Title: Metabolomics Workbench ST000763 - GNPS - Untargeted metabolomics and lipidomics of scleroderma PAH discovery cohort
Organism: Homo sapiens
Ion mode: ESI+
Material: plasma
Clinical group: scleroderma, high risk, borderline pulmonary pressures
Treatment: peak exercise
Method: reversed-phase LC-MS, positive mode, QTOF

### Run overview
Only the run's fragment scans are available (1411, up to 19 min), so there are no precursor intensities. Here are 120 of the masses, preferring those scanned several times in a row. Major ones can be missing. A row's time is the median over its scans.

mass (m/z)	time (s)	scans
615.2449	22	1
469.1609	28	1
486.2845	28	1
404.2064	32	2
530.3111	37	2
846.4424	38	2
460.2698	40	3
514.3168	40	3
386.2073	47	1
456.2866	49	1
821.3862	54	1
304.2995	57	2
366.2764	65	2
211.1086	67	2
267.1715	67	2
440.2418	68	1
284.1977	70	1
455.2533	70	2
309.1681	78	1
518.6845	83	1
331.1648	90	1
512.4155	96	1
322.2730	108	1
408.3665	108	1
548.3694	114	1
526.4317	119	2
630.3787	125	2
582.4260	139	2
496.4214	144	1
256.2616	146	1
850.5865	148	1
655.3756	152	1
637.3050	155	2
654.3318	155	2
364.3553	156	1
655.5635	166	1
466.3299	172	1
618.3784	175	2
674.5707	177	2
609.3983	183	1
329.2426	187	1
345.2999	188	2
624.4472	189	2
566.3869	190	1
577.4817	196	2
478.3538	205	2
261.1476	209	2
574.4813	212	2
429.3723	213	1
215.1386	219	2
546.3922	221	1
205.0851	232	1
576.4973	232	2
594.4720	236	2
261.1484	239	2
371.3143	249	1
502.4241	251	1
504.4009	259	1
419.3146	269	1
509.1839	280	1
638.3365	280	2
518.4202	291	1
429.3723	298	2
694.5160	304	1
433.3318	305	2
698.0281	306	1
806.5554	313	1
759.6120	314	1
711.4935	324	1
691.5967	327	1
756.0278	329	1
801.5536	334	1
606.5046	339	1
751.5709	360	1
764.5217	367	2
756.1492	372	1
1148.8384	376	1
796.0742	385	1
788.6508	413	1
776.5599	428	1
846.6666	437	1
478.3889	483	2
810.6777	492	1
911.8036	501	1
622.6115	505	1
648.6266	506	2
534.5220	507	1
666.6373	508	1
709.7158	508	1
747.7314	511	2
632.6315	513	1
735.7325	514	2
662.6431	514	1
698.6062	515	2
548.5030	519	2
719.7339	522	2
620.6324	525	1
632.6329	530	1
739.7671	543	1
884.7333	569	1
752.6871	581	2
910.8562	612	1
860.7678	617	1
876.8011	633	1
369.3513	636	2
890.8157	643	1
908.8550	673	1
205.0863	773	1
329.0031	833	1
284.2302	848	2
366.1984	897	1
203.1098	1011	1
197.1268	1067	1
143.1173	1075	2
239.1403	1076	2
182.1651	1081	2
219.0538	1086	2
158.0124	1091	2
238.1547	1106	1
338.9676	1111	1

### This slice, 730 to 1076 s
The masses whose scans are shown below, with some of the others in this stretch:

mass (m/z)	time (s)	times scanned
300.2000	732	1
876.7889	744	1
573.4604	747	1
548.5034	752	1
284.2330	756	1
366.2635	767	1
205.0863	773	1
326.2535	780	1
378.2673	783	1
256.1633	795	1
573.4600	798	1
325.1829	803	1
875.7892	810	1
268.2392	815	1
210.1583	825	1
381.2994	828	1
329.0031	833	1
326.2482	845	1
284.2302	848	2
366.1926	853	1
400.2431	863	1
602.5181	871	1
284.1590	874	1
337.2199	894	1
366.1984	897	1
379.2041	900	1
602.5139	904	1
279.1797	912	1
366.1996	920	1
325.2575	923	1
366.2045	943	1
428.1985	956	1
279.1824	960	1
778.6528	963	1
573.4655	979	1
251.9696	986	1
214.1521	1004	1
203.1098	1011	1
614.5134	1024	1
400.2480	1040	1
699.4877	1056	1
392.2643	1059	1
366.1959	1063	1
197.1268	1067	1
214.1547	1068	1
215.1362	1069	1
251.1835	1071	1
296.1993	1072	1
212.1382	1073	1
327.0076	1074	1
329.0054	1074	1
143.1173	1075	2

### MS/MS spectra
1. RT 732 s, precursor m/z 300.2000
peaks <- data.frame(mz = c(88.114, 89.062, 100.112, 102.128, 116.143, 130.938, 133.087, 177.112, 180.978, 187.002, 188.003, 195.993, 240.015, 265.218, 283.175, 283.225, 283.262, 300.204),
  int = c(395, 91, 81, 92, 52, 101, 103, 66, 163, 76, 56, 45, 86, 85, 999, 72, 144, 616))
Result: [M+NH4]+ of C12H26O7; a weak lead is Hexaethylene glycol, OCCOCCOCCOCCOCCOCCO or something close to it. (p = 0.70).
Peak formulas, by exact mass: 133.087 C6H13O3+; 283.175 C12H27O7+ loss of NH3; 300.204 precursor
Chance of each structure for C12H26O7 [M+NH4]+: Hexaethylene glycol, OCCOCCOCCOCCOCCOCCO 0.35; not listed 0.65

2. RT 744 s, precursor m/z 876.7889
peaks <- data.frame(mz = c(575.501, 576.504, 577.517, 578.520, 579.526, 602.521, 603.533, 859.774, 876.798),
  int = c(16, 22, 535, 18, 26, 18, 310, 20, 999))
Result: Tentative composition C55H104NO6+.

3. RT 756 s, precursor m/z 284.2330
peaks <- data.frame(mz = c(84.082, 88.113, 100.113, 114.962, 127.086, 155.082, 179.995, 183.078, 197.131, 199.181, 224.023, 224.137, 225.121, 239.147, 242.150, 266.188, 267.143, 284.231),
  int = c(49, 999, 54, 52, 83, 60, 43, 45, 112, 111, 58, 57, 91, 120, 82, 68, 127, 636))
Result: By mass alone: 100.113 C6H14N+, 88.113 C5H14N+. Ranked ion formulas (unconfirmed): C15H30N3O2+, score 0.12. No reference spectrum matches.

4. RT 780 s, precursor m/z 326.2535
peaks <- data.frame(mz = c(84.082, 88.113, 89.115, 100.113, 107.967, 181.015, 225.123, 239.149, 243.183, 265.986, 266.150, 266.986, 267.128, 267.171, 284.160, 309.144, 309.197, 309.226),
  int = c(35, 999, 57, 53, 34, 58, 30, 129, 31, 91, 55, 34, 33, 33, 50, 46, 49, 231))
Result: By mass alone: 100.113 C6H14N+, 88.113 C5H14N+. Formula: undetermined. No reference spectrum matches.

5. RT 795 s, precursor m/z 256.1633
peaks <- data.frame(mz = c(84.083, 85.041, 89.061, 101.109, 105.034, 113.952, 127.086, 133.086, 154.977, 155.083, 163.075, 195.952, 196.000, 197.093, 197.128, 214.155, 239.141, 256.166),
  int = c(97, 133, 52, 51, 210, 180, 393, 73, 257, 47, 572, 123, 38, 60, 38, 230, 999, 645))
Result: Tentative composition C12H22N3O3+.

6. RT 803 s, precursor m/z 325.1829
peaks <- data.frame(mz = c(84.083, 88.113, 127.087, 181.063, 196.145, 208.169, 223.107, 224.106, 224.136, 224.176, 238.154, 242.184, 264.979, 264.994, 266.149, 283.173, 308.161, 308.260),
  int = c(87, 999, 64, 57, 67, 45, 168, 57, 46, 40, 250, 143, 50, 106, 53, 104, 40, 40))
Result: Neutral losses: C2H2O to 283.173. By mass alone: 88.113 C5H14N+. Formula: undetermined. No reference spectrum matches.

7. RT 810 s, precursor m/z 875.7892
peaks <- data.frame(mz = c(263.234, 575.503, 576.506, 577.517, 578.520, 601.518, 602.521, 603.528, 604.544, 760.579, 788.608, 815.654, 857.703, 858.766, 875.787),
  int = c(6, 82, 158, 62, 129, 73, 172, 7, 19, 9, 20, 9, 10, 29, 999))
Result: Tentative composition C55H104NO6+. What was isolated is the M+1 isotope of that ion.

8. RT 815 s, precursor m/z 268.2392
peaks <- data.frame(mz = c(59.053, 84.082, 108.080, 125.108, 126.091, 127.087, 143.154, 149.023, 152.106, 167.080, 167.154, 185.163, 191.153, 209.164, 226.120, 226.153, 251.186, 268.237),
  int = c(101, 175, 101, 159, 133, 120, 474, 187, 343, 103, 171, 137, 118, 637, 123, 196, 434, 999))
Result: By mass alone: 143.154 C8H19N2+, 125.108 C7H13N2+. Formula: undetermined. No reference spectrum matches.

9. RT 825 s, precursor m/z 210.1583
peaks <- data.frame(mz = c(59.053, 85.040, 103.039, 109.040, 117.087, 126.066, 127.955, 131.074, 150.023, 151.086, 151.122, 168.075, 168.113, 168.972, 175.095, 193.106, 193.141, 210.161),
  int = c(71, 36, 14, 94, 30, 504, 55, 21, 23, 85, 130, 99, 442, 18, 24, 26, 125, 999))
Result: Tentative composition C11H20N3O+. This spectrum alone may not be enough to confirm it. (p = 0.53).
Peak formulas, by exact mass: 85.040 C3H5N2O+; 109.040 C5H5N2O+; 126.066 C5H8N3O+ loss of C6H12; 151.086 C8H11N2O+ loss of C3H9N; 151.122 C9H15N2+ loss of C2H5NO; 168.113 C8H14N3O+ loss of C3H6; 210.161 precursor

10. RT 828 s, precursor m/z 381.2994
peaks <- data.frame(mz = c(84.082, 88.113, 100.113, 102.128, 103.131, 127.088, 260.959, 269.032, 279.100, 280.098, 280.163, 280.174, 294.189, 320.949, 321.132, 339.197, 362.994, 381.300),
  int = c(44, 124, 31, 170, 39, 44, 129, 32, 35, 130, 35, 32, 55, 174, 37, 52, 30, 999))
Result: By mass alone: 127.088 C6H11N2O+, 102.128 C6H16N+, 100.113 C6H14N+, 88.113 C5H14N+. Formula: undetermined. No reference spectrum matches.

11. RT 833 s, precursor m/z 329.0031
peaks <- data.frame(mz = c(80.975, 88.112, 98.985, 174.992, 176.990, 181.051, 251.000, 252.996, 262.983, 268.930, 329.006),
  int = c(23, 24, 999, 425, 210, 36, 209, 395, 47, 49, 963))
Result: Formula: undetermined. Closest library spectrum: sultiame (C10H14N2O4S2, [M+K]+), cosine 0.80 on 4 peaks; too weak to name it.

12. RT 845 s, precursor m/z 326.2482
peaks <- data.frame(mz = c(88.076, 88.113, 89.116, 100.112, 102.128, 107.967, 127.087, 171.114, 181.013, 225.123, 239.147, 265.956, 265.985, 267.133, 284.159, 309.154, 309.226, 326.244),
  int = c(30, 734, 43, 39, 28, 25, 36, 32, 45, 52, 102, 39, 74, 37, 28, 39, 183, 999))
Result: By mass alone: 100.112 C6H14N+, 88.113 C5H14N+. Ranked ion formulas (unconfirmed): C22H32NO+, score 0.45. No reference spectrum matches.

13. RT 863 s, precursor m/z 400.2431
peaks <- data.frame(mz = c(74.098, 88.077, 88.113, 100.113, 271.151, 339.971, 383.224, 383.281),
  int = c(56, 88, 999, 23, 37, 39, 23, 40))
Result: By mass alone: 88.113 C5H14N+, 88.077 C4H10NO+. Ranked ion formulas (unconfirmed): C19H34N3O6+, score 0.10. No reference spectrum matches.

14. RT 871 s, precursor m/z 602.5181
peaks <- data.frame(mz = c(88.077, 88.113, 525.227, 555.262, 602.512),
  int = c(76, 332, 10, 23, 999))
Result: By mass alone: 88.113 C5H14N+, 88.077 C4H10NO+. Ranked ion formulas (unconfirmed): C38H68NO4+, score 0.20. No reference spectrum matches.

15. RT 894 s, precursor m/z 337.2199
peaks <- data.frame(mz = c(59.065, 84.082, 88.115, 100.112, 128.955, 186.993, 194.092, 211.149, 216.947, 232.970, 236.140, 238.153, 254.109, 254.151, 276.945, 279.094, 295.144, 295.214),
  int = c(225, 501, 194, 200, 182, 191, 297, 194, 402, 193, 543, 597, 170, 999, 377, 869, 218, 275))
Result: By mass alone: 100.112 C6H14N+. Formula: undetermined. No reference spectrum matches.

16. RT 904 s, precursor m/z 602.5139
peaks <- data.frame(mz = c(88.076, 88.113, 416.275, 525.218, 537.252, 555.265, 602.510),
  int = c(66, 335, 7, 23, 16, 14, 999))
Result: By mass alone: 88.113 C5H14N+, 88.076 C4H10NO+. Ranked ion formulas (unconfirmed): C38H68NO4+, score 0.50. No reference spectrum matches.

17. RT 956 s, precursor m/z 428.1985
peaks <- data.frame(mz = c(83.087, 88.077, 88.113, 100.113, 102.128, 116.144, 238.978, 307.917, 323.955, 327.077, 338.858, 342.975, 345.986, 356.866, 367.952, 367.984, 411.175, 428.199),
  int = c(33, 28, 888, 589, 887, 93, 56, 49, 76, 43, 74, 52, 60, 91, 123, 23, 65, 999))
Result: Ranked ion formulas (unconfirmed): C24H31NO4P+, score 0.59; C25H31ClNO3+, score 0.17. The first would be C24H30NO4P as [M+H]+. Under C24H31NO4P+: fragment formulas: 411.175 C24H28O4P+, 327.077 C18H16O4P+, 116.144 C7H18N+, 102.128 C6H16N+, 100.113 C6H14N+, 88.113 C5H14N+. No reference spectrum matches.

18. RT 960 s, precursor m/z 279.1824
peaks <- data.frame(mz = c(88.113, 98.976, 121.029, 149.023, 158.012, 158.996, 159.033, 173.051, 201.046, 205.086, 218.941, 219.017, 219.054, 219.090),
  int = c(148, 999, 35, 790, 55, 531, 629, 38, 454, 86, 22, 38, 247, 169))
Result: Probably not a sample metabolite as such: calcium adduct ion, CaC12H31O4+. (p = 0.51)

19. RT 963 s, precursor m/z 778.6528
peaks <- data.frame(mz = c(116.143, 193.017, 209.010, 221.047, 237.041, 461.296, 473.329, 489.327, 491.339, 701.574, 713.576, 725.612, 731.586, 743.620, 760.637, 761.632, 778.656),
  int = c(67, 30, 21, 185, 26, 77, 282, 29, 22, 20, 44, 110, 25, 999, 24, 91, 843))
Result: Neutral losses: H2O + NH3 to 743.620. By mass alone: 116.143 C7H18N+. Formula: undetermined. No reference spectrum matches.

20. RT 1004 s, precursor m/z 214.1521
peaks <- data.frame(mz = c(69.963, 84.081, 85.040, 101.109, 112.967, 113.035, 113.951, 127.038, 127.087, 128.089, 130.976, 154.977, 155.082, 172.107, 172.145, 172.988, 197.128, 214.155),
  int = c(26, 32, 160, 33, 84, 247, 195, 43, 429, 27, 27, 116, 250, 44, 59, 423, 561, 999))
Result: Ion C10H20N3O2+, likely [M+H]+ of C10H19N3O2; structure open. (p = 0.78).
Peak formulas, by exact mass: 84.081 C5H10N+; 85.040 C3H5N2O+; 113.035 C4H5N2O2+; 127.087 C6H11N2O+ loss of C4H9NO; 155.082 C7H11N2O2+ loss of C3H9N; 172.145 C8H18N3O+ loss of C2H2O; 197.128 C10H17N2O2+ loss of NH3; 214.155 precursor

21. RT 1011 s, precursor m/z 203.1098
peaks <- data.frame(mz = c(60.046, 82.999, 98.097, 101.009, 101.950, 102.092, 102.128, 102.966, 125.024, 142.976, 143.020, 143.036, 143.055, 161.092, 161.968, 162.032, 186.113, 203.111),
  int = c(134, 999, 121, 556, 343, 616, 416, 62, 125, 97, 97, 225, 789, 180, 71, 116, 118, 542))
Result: Formula: undetermined. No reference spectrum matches.

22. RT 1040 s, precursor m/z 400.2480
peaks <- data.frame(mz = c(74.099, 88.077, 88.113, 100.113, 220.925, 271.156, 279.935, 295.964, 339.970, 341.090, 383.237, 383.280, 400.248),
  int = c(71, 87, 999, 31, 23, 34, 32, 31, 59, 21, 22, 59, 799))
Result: By mass alone: 88.113 C5H14N+, 88.077 C4H10NO+. Ranked ion formulas (unconfirmed): C24H34NO4+, score 0.37. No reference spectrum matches.

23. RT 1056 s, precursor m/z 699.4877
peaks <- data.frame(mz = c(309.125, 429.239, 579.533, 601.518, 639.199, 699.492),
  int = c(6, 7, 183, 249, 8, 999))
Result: Ion C37H73NaO8P+, likely [M+Na]+ of C37H73O8P; structure open. (p = 0.80).
Peak formulas, by exact mass: 579.533 C35H72NaO4+; 601.518 C37H70NaO4+ loss of H3PO4; 699.492 precursor

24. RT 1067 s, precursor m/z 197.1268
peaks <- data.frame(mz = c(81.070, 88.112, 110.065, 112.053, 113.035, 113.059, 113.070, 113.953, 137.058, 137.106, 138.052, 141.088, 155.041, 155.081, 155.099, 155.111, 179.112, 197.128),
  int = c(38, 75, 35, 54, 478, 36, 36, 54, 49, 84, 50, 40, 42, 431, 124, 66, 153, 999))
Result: Ion C10H17N2O2+, likely [M+H]+ of C10H16N2O2; structure open. A better scan would help confirm this. (p = 0.70).
Peak formulas, by exact mass: 81.070 C6H9+; 88.112 C5H14N+; 113.035 C4H5N2O2+ loss of C6H12; 113.059 C6H9O2+ loss of C4H8N2; 113.070 C5H9N2O+ loss of C5H8O; 155.081 C7H11N2O2+ loss of C3H6; 197.128 precursor

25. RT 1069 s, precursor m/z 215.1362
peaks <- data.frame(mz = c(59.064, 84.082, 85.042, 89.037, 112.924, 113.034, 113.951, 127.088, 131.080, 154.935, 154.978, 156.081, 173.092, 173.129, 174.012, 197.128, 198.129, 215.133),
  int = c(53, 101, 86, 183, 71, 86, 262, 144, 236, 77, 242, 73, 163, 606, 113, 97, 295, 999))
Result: Formula: undetermined. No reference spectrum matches.

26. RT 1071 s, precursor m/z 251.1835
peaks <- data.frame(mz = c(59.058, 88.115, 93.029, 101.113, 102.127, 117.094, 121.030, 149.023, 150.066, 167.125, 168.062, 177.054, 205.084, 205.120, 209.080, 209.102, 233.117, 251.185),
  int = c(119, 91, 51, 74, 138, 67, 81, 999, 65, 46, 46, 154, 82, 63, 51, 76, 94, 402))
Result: Tentative composition C12H27O5+. This spectrum alone may not be enough to confirm it. Some main peaks are unassigned, so the spectrum may be mixed.

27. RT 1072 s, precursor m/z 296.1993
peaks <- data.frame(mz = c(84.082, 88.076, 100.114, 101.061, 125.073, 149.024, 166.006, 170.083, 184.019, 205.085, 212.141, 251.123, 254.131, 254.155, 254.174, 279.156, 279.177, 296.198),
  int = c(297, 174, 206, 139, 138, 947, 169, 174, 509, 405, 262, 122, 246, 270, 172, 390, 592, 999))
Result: By mass alone: 88.076 C4H10NO+, 84.082 C5H10N+. Often a marker: 84.082 (lysine or pipecolate immonium); isomers are possible. Formula: undetermined. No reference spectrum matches.

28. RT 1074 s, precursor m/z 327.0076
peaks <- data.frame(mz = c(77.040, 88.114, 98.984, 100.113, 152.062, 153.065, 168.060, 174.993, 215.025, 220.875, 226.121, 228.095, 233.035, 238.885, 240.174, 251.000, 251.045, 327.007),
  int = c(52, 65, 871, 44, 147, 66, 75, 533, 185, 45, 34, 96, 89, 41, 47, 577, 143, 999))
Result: Ion C9H19Cl3O4P+, likely [M+H]+ of C9H18Cl3O4P; structure open.

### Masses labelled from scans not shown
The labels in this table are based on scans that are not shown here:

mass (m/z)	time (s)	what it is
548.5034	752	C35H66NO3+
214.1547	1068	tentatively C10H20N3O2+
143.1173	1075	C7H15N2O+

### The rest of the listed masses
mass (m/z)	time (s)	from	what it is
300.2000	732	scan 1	tentatively Hexaethylene glycol or an isomer, C12H26O7 [M+NH4]+, usually a lab contaminant
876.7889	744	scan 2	perhaps an isotope peak of C55H104NO6+
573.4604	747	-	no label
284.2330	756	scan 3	no label
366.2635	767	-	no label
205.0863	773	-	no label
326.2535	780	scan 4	no label
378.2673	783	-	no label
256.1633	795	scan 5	tentatively C12H22N3O3+
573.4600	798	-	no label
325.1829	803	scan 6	no label
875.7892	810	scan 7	perhaps an isotope peak of C55H104NO6+
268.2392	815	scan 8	no label
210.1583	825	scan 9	tentatively C11H20N3O+
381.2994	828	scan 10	no label
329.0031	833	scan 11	no label
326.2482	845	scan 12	no label
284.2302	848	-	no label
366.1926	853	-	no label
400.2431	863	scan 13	no label
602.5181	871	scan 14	no label
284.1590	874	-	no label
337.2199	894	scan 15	no label
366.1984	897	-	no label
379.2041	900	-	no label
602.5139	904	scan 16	no label
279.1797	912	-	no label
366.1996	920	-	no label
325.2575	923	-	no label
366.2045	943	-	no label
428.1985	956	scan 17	no label
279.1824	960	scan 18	probably a calcium adduct ion
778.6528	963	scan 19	no label
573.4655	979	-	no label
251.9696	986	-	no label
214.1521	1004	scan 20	probably C10H19N3O2 [M+H]+
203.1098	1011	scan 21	no label
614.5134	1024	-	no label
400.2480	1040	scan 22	no label
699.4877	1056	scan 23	probably C37H73O8P [M+Na]+
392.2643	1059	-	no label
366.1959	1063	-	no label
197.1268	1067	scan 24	probably C10H16N2O2 [M+H]+
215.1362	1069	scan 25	no label
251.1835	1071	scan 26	tentatively C12H27O5+ (the spectrum may be mixed)
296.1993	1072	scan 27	no label
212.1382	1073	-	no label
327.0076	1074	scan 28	probably C9H18Cl3O4P [M+H]+
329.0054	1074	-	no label